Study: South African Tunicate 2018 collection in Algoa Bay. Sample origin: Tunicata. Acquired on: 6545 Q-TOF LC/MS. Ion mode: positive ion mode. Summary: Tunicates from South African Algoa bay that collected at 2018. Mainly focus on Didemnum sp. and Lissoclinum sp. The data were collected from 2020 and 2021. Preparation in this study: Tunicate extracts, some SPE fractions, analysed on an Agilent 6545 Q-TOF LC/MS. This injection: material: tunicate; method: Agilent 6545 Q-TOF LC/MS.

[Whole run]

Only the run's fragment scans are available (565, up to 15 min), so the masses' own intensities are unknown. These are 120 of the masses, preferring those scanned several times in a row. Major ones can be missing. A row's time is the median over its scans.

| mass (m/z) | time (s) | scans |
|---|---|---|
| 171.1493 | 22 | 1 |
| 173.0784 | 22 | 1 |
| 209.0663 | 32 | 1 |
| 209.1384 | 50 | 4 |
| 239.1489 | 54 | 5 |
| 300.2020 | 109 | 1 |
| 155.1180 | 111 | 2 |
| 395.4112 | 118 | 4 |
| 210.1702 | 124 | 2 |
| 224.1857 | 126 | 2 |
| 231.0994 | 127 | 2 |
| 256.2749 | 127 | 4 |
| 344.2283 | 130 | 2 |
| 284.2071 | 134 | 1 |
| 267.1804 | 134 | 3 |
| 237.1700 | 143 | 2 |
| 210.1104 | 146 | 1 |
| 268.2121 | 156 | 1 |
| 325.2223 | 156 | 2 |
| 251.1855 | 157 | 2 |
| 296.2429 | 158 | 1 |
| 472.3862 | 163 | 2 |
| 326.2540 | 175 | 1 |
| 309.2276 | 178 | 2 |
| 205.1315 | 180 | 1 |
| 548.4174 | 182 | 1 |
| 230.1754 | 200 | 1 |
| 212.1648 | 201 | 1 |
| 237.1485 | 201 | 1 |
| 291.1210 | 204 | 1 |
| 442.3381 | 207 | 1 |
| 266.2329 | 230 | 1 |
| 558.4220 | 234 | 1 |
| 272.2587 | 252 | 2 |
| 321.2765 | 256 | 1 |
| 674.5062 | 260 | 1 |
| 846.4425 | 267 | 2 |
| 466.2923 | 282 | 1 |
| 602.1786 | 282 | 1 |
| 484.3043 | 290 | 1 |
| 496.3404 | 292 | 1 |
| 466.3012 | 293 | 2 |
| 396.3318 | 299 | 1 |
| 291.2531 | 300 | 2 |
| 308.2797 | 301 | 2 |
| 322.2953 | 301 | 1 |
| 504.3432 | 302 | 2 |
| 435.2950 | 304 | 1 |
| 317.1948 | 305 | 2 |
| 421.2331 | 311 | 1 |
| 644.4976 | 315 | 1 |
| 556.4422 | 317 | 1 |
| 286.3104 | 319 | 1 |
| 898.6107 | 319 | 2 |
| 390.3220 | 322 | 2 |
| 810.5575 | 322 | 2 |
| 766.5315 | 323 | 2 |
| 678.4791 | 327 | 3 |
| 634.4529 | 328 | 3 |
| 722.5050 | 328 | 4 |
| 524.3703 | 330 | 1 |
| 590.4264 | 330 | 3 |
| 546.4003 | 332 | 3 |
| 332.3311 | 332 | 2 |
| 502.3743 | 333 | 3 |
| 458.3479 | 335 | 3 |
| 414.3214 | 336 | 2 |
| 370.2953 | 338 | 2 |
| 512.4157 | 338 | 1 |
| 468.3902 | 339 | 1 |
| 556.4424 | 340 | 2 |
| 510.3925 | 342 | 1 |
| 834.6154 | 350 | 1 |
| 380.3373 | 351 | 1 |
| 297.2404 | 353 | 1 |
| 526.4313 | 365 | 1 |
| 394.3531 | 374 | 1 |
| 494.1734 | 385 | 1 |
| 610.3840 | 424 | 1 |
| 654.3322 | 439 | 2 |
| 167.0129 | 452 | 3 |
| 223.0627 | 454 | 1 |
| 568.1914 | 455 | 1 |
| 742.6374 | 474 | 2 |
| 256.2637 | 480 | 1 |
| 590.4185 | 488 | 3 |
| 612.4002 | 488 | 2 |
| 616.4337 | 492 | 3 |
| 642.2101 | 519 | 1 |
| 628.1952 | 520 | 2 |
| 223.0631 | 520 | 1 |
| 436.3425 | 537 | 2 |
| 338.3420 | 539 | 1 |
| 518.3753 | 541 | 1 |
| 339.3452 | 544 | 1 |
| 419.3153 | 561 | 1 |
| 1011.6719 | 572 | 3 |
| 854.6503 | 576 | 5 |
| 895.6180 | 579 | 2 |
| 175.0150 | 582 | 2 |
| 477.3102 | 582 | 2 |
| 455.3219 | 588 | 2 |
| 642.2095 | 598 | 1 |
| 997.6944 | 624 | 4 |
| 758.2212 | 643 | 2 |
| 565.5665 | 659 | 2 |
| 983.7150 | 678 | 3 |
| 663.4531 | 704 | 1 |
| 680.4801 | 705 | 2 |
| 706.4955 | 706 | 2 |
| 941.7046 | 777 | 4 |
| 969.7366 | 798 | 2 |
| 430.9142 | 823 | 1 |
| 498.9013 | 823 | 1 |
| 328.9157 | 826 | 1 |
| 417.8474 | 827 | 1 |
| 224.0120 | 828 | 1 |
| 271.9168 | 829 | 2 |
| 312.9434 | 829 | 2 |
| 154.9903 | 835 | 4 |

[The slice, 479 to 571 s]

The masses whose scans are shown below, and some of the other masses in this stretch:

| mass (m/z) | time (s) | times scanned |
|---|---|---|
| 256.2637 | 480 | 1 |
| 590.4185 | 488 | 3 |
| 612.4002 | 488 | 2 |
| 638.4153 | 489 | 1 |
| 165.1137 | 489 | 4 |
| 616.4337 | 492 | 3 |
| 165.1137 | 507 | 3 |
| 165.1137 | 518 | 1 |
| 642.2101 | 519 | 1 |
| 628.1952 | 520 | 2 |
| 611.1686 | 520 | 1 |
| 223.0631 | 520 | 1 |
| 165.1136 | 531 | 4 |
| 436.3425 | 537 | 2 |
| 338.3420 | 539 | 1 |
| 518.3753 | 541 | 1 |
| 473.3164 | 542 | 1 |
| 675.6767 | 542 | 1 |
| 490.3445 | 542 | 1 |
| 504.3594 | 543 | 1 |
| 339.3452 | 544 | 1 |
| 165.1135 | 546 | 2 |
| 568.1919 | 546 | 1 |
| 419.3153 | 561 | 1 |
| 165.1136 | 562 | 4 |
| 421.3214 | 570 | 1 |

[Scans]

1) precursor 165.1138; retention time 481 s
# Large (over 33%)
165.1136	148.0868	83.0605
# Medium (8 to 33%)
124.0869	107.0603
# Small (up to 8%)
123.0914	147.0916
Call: Composition C8H13N4+; not identified further. Estimated probability 1.00.
Annotated peaks: 83.0605: C4H7N2+ loss of C4H6N2; 107.0603: C6H7N2+ loss of C2H6N2; 123.0914: C7H11N2+ loss of CH2N2; 124.0869: C6H10N3+ loss of C2H3N; 148.0868: C8H10N3+ loss of NH3; 165.1136: precursor

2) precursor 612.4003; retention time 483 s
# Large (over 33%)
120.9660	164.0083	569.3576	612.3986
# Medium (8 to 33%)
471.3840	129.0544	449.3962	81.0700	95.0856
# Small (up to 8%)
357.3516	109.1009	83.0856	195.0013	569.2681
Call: Composition C31H60NNaO7P+; not identified further. Estimated probability 0.98. Class: Glycerophospholipids.
Annotated peaks: 81.0700: C6H9+; 83.0856: C6H11+; 95.0856: C7H11+; 109.1009: C8H13+; 129.0544: C6H9O3+; 164.0083: C2H8NNaO4P+; 357.3516: C26H45+; 449.3962: C27H54NaO3+; 569.3576: C29H55NaO7P+ loss of C2H5N; 612.3986: precursor

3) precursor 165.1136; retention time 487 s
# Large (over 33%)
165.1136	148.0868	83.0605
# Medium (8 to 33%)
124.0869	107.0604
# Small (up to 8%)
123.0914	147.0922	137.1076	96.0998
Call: Composition C8H13N4+; not identified further. Estimated probability 1.00.
Annotated peaks: 83.0605: C4H7N2+ loss of C4H6N2; 107.0604: C6H7N2+ loss of C2H6N2; 123.0914: C7H11N2+ loss of CH2N2; 124.0869: C6H10N3+ loss of C2H3N; 148.0868: C8H10N3+ loss of NH3; 165.1136: precursor

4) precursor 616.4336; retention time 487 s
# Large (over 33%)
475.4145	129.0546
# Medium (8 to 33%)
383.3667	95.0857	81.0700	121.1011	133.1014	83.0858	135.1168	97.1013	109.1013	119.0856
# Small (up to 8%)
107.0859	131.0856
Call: Composition C33H63NO7P+; not identified further. Estimated probability 0.97. Class: Glycerophospholipids.
Annotated peaks: 81.0700: C6H9+; 83.0858: C6H11+; 95.0857: C7H11+; 97.1013: C7H13+; 107.0859: C8H11+; 109.1013: C8H13+; 119.0856: C9H11+; 121.1011: C9H13+; 129.0546: C6H9O3+; 131.0856: C10H11+; 133.1014: C10H13+; 135.1168: C10H15+; 383.3667: C28H47+; 475.4145: C31H55O3+

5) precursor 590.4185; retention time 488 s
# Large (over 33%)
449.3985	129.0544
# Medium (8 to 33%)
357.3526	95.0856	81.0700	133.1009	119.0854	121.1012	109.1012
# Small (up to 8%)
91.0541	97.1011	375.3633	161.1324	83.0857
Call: Composition C31H61NO7P+; not identified further. Estimated probability 0.99. Class: Glycerophospholipids.
Annotated peaks: 81.0700: C6H9+; 83.0857: C6H11+; 91.0541: C7H7+; 95.0856: C7H11+; 97.1011: C7H13+; 109.1012: C8H13+; 119.0854: C9H11+; 121.1012: C9H13+; 129.0544: C6H9O3+; 133.1009: C10H13+; 161.1324: C12H17+; 357.3526: C26H45+; 375.3633: C26H47O+; 449.3985: C29H53O3+

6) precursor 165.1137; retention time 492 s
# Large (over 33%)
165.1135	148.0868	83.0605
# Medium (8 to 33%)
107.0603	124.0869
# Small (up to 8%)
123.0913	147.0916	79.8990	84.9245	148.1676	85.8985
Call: Composition C8H13N4+; not identified further. Estimated probability 1.00.
Annotated peaks: 83.0605: C4H7N2+ loss of C4H6N2; 107.0603: C6H7N2+ loss of C2H6N2; 123.0913: C7H11N2+ loss of CH2N2; 124.0869: C6H10N3+ loss of C2H3N; 148.0868: C8H10N3+ loss of NH3; 165.1135: precursor

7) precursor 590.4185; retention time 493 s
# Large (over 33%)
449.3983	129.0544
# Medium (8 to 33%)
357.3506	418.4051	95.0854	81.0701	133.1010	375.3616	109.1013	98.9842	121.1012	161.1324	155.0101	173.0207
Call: C31H61NO7P+; most likely C31H60NO7P as [M+H]+. No structure assigned. Estimated probability 0.97. Class: Glycerophospholipids.
Annotated peaks: 81.0701: C6H9+; 95.0854: C7H11+; 98.9842: H4O4P+; 109.1013: C8H13+; 121.1012: C9H13+; 129.0544: C6H9O3+; 133.1010: C10H13+; 155.0101: C3H8O5P+; 161.1324: C12H17+; 173.0207: C3H10O6P+; 357.3506: C26H45+; 375.3616: C26H47O+; 418.4051: C28H52NO+; 449.3983: C29H53O3+

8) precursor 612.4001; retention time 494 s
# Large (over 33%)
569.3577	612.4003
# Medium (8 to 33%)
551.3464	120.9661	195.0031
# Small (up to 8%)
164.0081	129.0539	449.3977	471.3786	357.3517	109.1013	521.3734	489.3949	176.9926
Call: Appears at about the same time as scan 7, and together they fit one molecule, C31H60NO7P, as [M+H]+ there and [M+Na]+ here. Likely the lipid LPE 26:2 (C31H60NO7P, [M+Na]+). Estimated probability 0.76.
Annotated peaks: 129.0539: C6H9O3+; 164.0081: C2H8NNaO4P+; 195.0031: C3H9NaO6P+; 357.3517: C26H45+; 471.3786: C29H52NaO3+; 551.3464: C29H53NaO6P+ loss of C2H7NO; 569.3577: C29H55NaO7P+ loss of C2H5N; 612.4003: precursor

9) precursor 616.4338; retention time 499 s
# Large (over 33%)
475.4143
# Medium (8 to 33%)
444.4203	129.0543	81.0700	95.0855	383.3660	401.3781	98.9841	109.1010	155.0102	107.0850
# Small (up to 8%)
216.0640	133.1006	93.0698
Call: C33H63NO7P+; most likely C33H62NO7P as [M+H]+. No structure assigned. Estimated probability 0.90. Class: Glycerophospholipids.
Annotated peaks: 81.0700: C6H9+; 93.0698: C7H9+; 95.0855: C7H11+; 98.9841: H4O4P+; 107.0850: C8H11+; 109.1010: C8H13+; 129.0543: C6H9O3+; 133.1006: C10H13+; 155.0102: C3H8O5P+; 216.0640: C5H15NO6P+; 383.3660: C28H47+; 401.3781: C28H49O+; 444.4203: C30H54NO+; 475.4143: C31H55O3+

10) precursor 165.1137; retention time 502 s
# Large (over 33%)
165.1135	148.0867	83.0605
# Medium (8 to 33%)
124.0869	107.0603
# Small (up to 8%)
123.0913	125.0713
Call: Composition C8H13N4+; not identified further. Estimated probability 1.00.
Annotated peaks: 83.0605: C4H7N2+ loss of C4H6N2; 107.0603: C6H7N2+ loss of C2H6N2; 123.0913: C7H11N2+ loss of CH2N2; 124.0869: C6H10N3+ loss of C2H3N; 148.0867: C8H10N3+ loss of NH3; 165.1135: precursor

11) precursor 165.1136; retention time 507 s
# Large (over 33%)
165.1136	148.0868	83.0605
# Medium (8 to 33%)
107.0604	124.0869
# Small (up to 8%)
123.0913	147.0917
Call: Composition C8H13N4+; not identified further. Estimated probability 1.00.
Annotated peaks: 83.0605: C4H7N2+ loss of C4H6N2; 107.0604: C6H7N2+ loss of C2H6N2; 123.0913: C7H11N2+ loss of CH2N2; 124.0869: C6H10N3+ loss of C2H3N; 148.0868: C8H10N3+ loss of NH3; 165.1136: precursor

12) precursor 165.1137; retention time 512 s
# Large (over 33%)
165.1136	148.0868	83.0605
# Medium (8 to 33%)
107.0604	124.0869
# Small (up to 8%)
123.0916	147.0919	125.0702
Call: Composition C8H13N4+; not identified further. Estimated probability 1.00.
Annotated peaks: 83.0605: C4H7N2+ loss of C4H6N2; 107.0604: C6H7N2+ loss of C2H6N2; 123.0916: C7H11N2+ loss of CH2N2; 124.0869: C6H10N3+ loss of C2H3N; 148.0868: C8H10N3+ loss of NH3; 165.1136: precursor

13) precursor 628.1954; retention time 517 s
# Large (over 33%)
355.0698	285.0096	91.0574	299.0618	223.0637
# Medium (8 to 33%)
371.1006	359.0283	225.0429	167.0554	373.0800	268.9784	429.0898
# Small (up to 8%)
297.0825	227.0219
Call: Likely siloxane background ion. Estimated probability 0.95.

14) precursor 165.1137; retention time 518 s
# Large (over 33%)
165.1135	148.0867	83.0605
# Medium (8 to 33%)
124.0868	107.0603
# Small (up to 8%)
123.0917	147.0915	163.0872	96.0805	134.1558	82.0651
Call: Composition C8H13N4+; not identified further. Estimated probability 1.00.
Annotated peaks: 83.0605: C4H7N2+ loss of C4H6N2; 107.0603: C6H7N2+ loss of C2H6N2; 123.0917: C7H11N2+ loss of CH2N2; 124.0868: C6H10N3+ loss of C2H3N; 148.0867: C8H10N3+ loss of NH3; 165.1135: precursor

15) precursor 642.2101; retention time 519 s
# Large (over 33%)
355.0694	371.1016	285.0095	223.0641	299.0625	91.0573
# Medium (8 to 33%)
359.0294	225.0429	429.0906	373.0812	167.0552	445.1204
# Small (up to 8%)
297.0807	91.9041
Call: Likely siloxane background ion. Estimated probability 0.95.

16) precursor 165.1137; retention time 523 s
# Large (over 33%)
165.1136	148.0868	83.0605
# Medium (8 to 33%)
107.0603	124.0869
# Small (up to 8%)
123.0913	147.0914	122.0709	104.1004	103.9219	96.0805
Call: Composition C8H13N4+; not identified further. Estimated probability 1.00.
Annotated peaks: 83.0605: C4H7N2+ loss of C4H6N2; 107.0603: C6H7N2+ loss of C2H6N2; 123.0913: C7H11N2+ loss of CH2N2; 124.0869: C6H10N3+ loss of C2H3N; 148.0868: C8H10N3+ loss of NH3; 165.1136: precursor

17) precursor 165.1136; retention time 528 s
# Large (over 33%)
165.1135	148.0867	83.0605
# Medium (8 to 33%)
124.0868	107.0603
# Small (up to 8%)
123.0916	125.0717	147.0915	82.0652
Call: Composition C8H13N4+; not identified further. Estimated probability 1.00.
Annotated peaks: 83.0605: C4H7N2+ loss of C4H6N2; 107.0603: C6H7N2+ loss of C2H6N2; 123.0916: C7H11N2+ loss of CH2N2; 124.0868: C6H10N3+ loss of C2H3N; 148.0867: C8H10N3+ loss of NH3; 165.1135: precursor

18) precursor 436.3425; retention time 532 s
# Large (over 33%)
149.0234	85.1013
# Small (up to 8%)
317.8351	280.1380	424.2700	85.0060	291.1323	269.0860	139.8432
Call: [M+NH4]+ of C26H42O4; a weak lead is Diisononyl phthalate, CC(C)CCCCCCOC(=O)c1ccccc1C(=O)OCCCCCCC(C)C or something close to it. Estimated probability 0.53. Class: Benzene and substituted derivatives.
Annotated peaks: 85.1013: C6H13+; 149.0234: C8H5O3+
Structure candidates for C26H42O4 [M+NH4]+, most likely first: Diisononyl phthalate, CC(C)CCCCCCOC(=O)c1ccccc1C(=O)OCCCCCCC(C)C: 47%; Dinonyl phthalate, CCCCCCCCCOC(=O)c1ccccc1C(=O)OCCCCCCCCC: 4%; not listed: 49%

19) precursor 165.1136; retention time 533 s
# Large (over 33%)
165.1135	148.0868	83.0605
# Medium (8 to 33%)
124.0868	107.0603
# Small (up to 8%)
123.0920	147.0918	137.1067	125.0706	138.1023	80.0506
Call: Composition C8H13N4+; not identified further. Estimated probability 1.00.
Annotated peaks: 83.0605: C4H7N2+ loss of C4H6N2; 107.0603: C6H7N2+ loss of C2H6N2; 123.0920: C7H11N2+ loss of CH2N2; 124.0868: C6H10N3+ loss of C2H3N; 148.0868: C8H10N3+ loss of NH3; 165.1135: precursor

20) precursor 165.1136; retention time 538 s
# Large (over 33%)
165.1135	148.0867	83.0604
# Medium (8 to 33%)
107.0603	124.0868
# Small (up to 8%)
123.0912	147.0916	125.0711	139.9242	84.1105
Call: Composition C8H13N4+; not identified further. Estimated probability 1.00.
Annotated peaks: 83.0604: C4H7N2+ loss of C4H6N2; 107.0603: C6H7N2+ loss of C2H6N2; 123.0912: C7H11N2+ loss of CH2N2; 124.0868: C6H10N3+ loss of C2H3N; 148.0867: C8H10N3+ loss of NH3; 165.1135: precursor

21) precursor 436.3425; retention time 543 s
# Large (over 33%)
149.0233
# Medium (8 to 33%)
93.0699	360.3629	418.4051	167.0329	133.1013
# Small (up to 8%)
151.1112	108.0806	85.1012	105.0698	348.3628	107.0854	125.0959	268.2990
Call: Best ion formula, uncertain: C26H46NO4+. Estimated probability 0.88.
Annotated peaks: 85.1012: C6H13+; 93.0699: C7H9+; 105.0698: C8H9+; 108.0806: C7H10N+; 133.1013: C10H13+; 149.0233: C8H5O3+; 151.1112: C10H15O+; 348.3628: C24H46N+ loss of C2O4
Structure candidates for C26H42O4 [M+NH4]+, most likely first: 2-octadecoxycarbonylbenzoic acid, CCCCCCCCCCCCCCCCCCOC(=O)c1ccccc1C(=O)O: 18%; Dinonyl phthalate, CCCCCCCCCOC(=O)c1ccccc1C(=O)OCCCCCCCCC: 13%; Octyl decyl phthalate, CCCCCCCCCCOC(=O)c1ccccc1C(=O)OCCCCCCCC: 4%; 4-octadecoxycarbonylbenzoic acid, CCCCCCCCCCCCCCCCCCOC(=O)c1ccc(C(=O)O)cc1: 3%; 2-octadecan-2-yloxycarbonylbenzoic acid, CCCCCCCCCCCCCCCCC(C)OC(=O)c1ccccc1C(=O)O: 3%; not listed: 59%

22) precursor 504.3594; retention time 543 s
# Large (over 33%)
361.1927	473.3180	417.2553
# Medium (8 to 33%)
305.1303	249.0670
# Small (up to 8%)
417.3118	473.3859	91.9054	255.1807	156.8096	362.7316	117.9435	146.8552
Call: Neutral losses: CH5N to 473.3180. Ranked ion formulas (unconfirmed): C30H51NO3P+ 0.08. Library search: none.

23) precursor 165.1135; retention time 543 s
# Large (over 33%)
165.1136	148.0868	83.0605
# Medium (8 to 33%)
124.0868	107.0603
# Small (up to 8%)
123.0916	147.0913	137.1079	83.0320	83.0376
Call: Composition C8H13N4+; not identified further. Estimated probability 1.00.
Annotated peaks: 83.0605: C4H7N2+ loss of C4H6N2; 107.0603: C6H7N2+ loss of C2H6N2; 123.0916: C7H11N2+ loss of CH2N2; 124.0868: C6H10N3+ loss of C2H3N; 148.0868: C8H10N3+ loss of NH3; 165.1136: precursor

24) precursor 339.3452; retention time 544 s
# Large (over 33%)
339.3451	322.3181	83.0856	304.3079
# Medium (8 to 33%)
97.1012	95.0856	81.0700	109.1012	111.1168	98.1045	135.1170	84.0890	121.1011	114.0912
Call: Composition C22H44NO+; not identified further. Estimated probability 0.98. Class: Fatty Acyls. The selected precursor is its M+1 isotope peak.

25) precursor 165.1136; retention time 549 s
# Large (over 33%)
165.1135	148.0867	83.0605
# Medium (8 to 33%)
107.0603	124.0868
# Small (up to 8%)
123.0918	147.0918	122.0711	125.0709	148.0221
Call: Composition C8H13N4+; not identified further. Estimated probability 1.00.
Annotated peaks: 83.0605: C4H7N2+ loss of C4H6N2; 107.0603: C6H7N2+ loss of C2H6N2; 123.0918: C7H11N2+ loss of CH2N2; 124.0868: C6H10N3+ loss of C2H3N; 148.0867: C8H10N3+ loss of NH3; 165.1135: precursor

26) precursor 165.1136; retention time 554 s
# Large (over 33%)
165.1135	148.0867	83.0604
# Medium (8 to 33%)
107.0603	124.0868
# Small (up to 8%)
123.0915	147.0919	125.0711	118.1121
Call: Composition C8H13N4+; not identified further. Estimated probability 1.00.
Annotated peaks: 83.0604: C4H7N2+ loss of C4H6N2; 107.0603: C6H7N2+ loss of C2H6N2; 123.0915: C7H11N2+ loss of CH2N2; 124.0868: C6H10N3+ loss of C2H3N; 148.0867: C8H10N3+ loss of NH3; 165.1135: precursor

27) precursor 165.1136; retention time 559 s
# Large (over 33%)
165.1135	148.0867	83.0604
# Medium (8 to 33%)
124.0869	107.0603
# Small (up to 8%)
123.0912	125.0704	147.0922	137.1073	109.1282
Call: Composition C8H13N4+; not identified further. Estimated probability 1.00.
Annotated peaks: 83.0604: C4H7N2+ loss of C4H6N2; 107.0603: C6H7N2+ loss of C2H6N2; 123.0912: C7H11N2+ loss of CH2N2; 124.0869: C6H10N3+ loss of C2H3N; 148.0867: C8H10N3+ loss of NH3; 165.1135: precursor

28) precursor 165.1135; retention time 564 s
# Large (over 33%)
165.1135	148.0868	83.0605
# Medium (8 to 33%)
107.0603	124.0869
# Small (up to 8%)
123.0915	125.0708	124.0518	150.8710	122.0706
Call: Composition C8H13N4+; not identified further. Estimated probability 1.00.
Annotated peaks: 83.0605: C4H7N2+ loss of C4H6N2; 107.0603: C6H7N2+ loss of C2H6N2; 123.0915: C7H11N2+ loss of CH2N2; 124.0869: C6H10N3+ loss of C2H3N; 148.0868: C8H10N3+ loss of NH3; 165.1135: precursor

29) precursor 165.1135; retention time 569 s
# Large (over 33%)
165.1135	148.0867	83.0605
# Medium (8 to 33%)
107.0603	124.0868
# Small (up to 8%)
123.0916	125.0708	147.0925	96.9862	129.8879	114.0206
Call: Composition C8H13N4+; not identified further. Estimated probability 1.00.
Annotated peaks: 83.0605: C4H7N2+ loss of C4H6N2; 107.0603: C6H7N2+ loss of C2H6N2; 123.0916: C7H11N2+ loss of CH2N2; 124.0868: C6H10N3+ loss of C2H3N; 148.0867: C8H10N3+ loss of NH3; 165.1135: precursor

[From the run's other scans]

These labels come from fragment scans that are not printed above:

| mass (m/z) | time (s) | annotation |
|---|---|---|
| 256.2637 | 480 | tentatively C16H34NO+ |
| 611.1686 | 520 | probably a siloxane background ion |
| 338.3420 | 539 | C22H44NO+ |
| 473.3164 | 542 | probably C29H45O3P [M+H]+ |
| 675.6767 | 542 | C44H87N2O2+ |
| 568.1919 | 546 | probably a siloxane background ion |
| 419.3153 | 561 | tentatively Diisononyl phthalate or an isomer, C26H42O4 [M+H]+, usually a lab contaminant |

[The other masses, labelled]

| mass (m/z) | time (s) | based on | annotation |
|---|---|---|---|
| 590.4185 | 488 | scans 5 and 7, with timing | probably [M+H]+ of the molecule that gives 612.4002 (likely LPE 26:2) |
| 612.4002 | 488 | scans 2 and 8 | likely LPE 26:2, C31H60NO7P [M+Na]+ |
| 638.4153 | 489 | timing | probably [M+Na]+ of the molecule that gives 616.4337 (C33H62NO7P) |
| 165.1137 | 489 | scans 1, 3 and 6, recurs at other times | C8H13N4+ (perhaps background, or a peak's tail) |
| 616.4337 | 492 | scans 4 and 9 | probably C33H62NO7P [M+H]+ |
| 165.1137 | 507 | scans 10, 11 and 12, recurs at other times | C8H13N4+ (perhaps background, or a peak's tail) |
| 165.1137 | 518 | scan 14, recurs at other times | C8H13N4+ (perhaps background, or a peak's tail) |
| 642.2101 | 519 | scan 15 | probably a siloxane background ion |
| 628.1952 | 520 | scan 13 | probably a siloxane background ion |
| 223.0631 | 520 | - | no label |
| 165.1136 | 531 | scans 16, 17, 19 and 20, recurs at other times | C8H13N4+ (perhaps background, or a peak's tail) |
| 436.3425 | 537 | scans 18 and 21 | tentatively Diisononyl phthalate or an isomer, C26H42O4 [M+NH4]+, usually a lab contaminant |
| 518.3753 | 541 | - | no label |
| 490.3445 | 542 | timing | probably [M+NH4]+ of the molecule that gives 473.3164 (C29H45O3P) |
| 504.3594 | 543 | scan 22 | no label |
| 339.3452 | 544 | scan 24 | perhaps an isotope peak of C22H44NO+ |
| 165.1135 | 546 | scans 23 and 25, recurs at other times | C8H13N4+ (perhaps background, or a peak's tail) |
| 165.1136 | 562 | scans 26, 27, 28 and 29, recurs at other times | C8H13N4+ (perhaps background, or a peak's tail) |
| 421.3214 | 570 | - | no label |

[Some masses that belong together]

- At 488 s, 2 masses probably come from one molecule, likely LPE 26:2 (C31H60NO7P): 612.4002 [M+Na]+ and 590.4185 [M+H]+.
- At 492 s, 2 masses probably come from one molecule, C33H62NO7P: 616.4337 [M+H]+ and 638.4153 [M+Na]+.
- At 542 s, 2 masses probably come from one molecule, C29H45O3P: 473.3164 [M+H]+ and 490.3445 [M+NH4]+.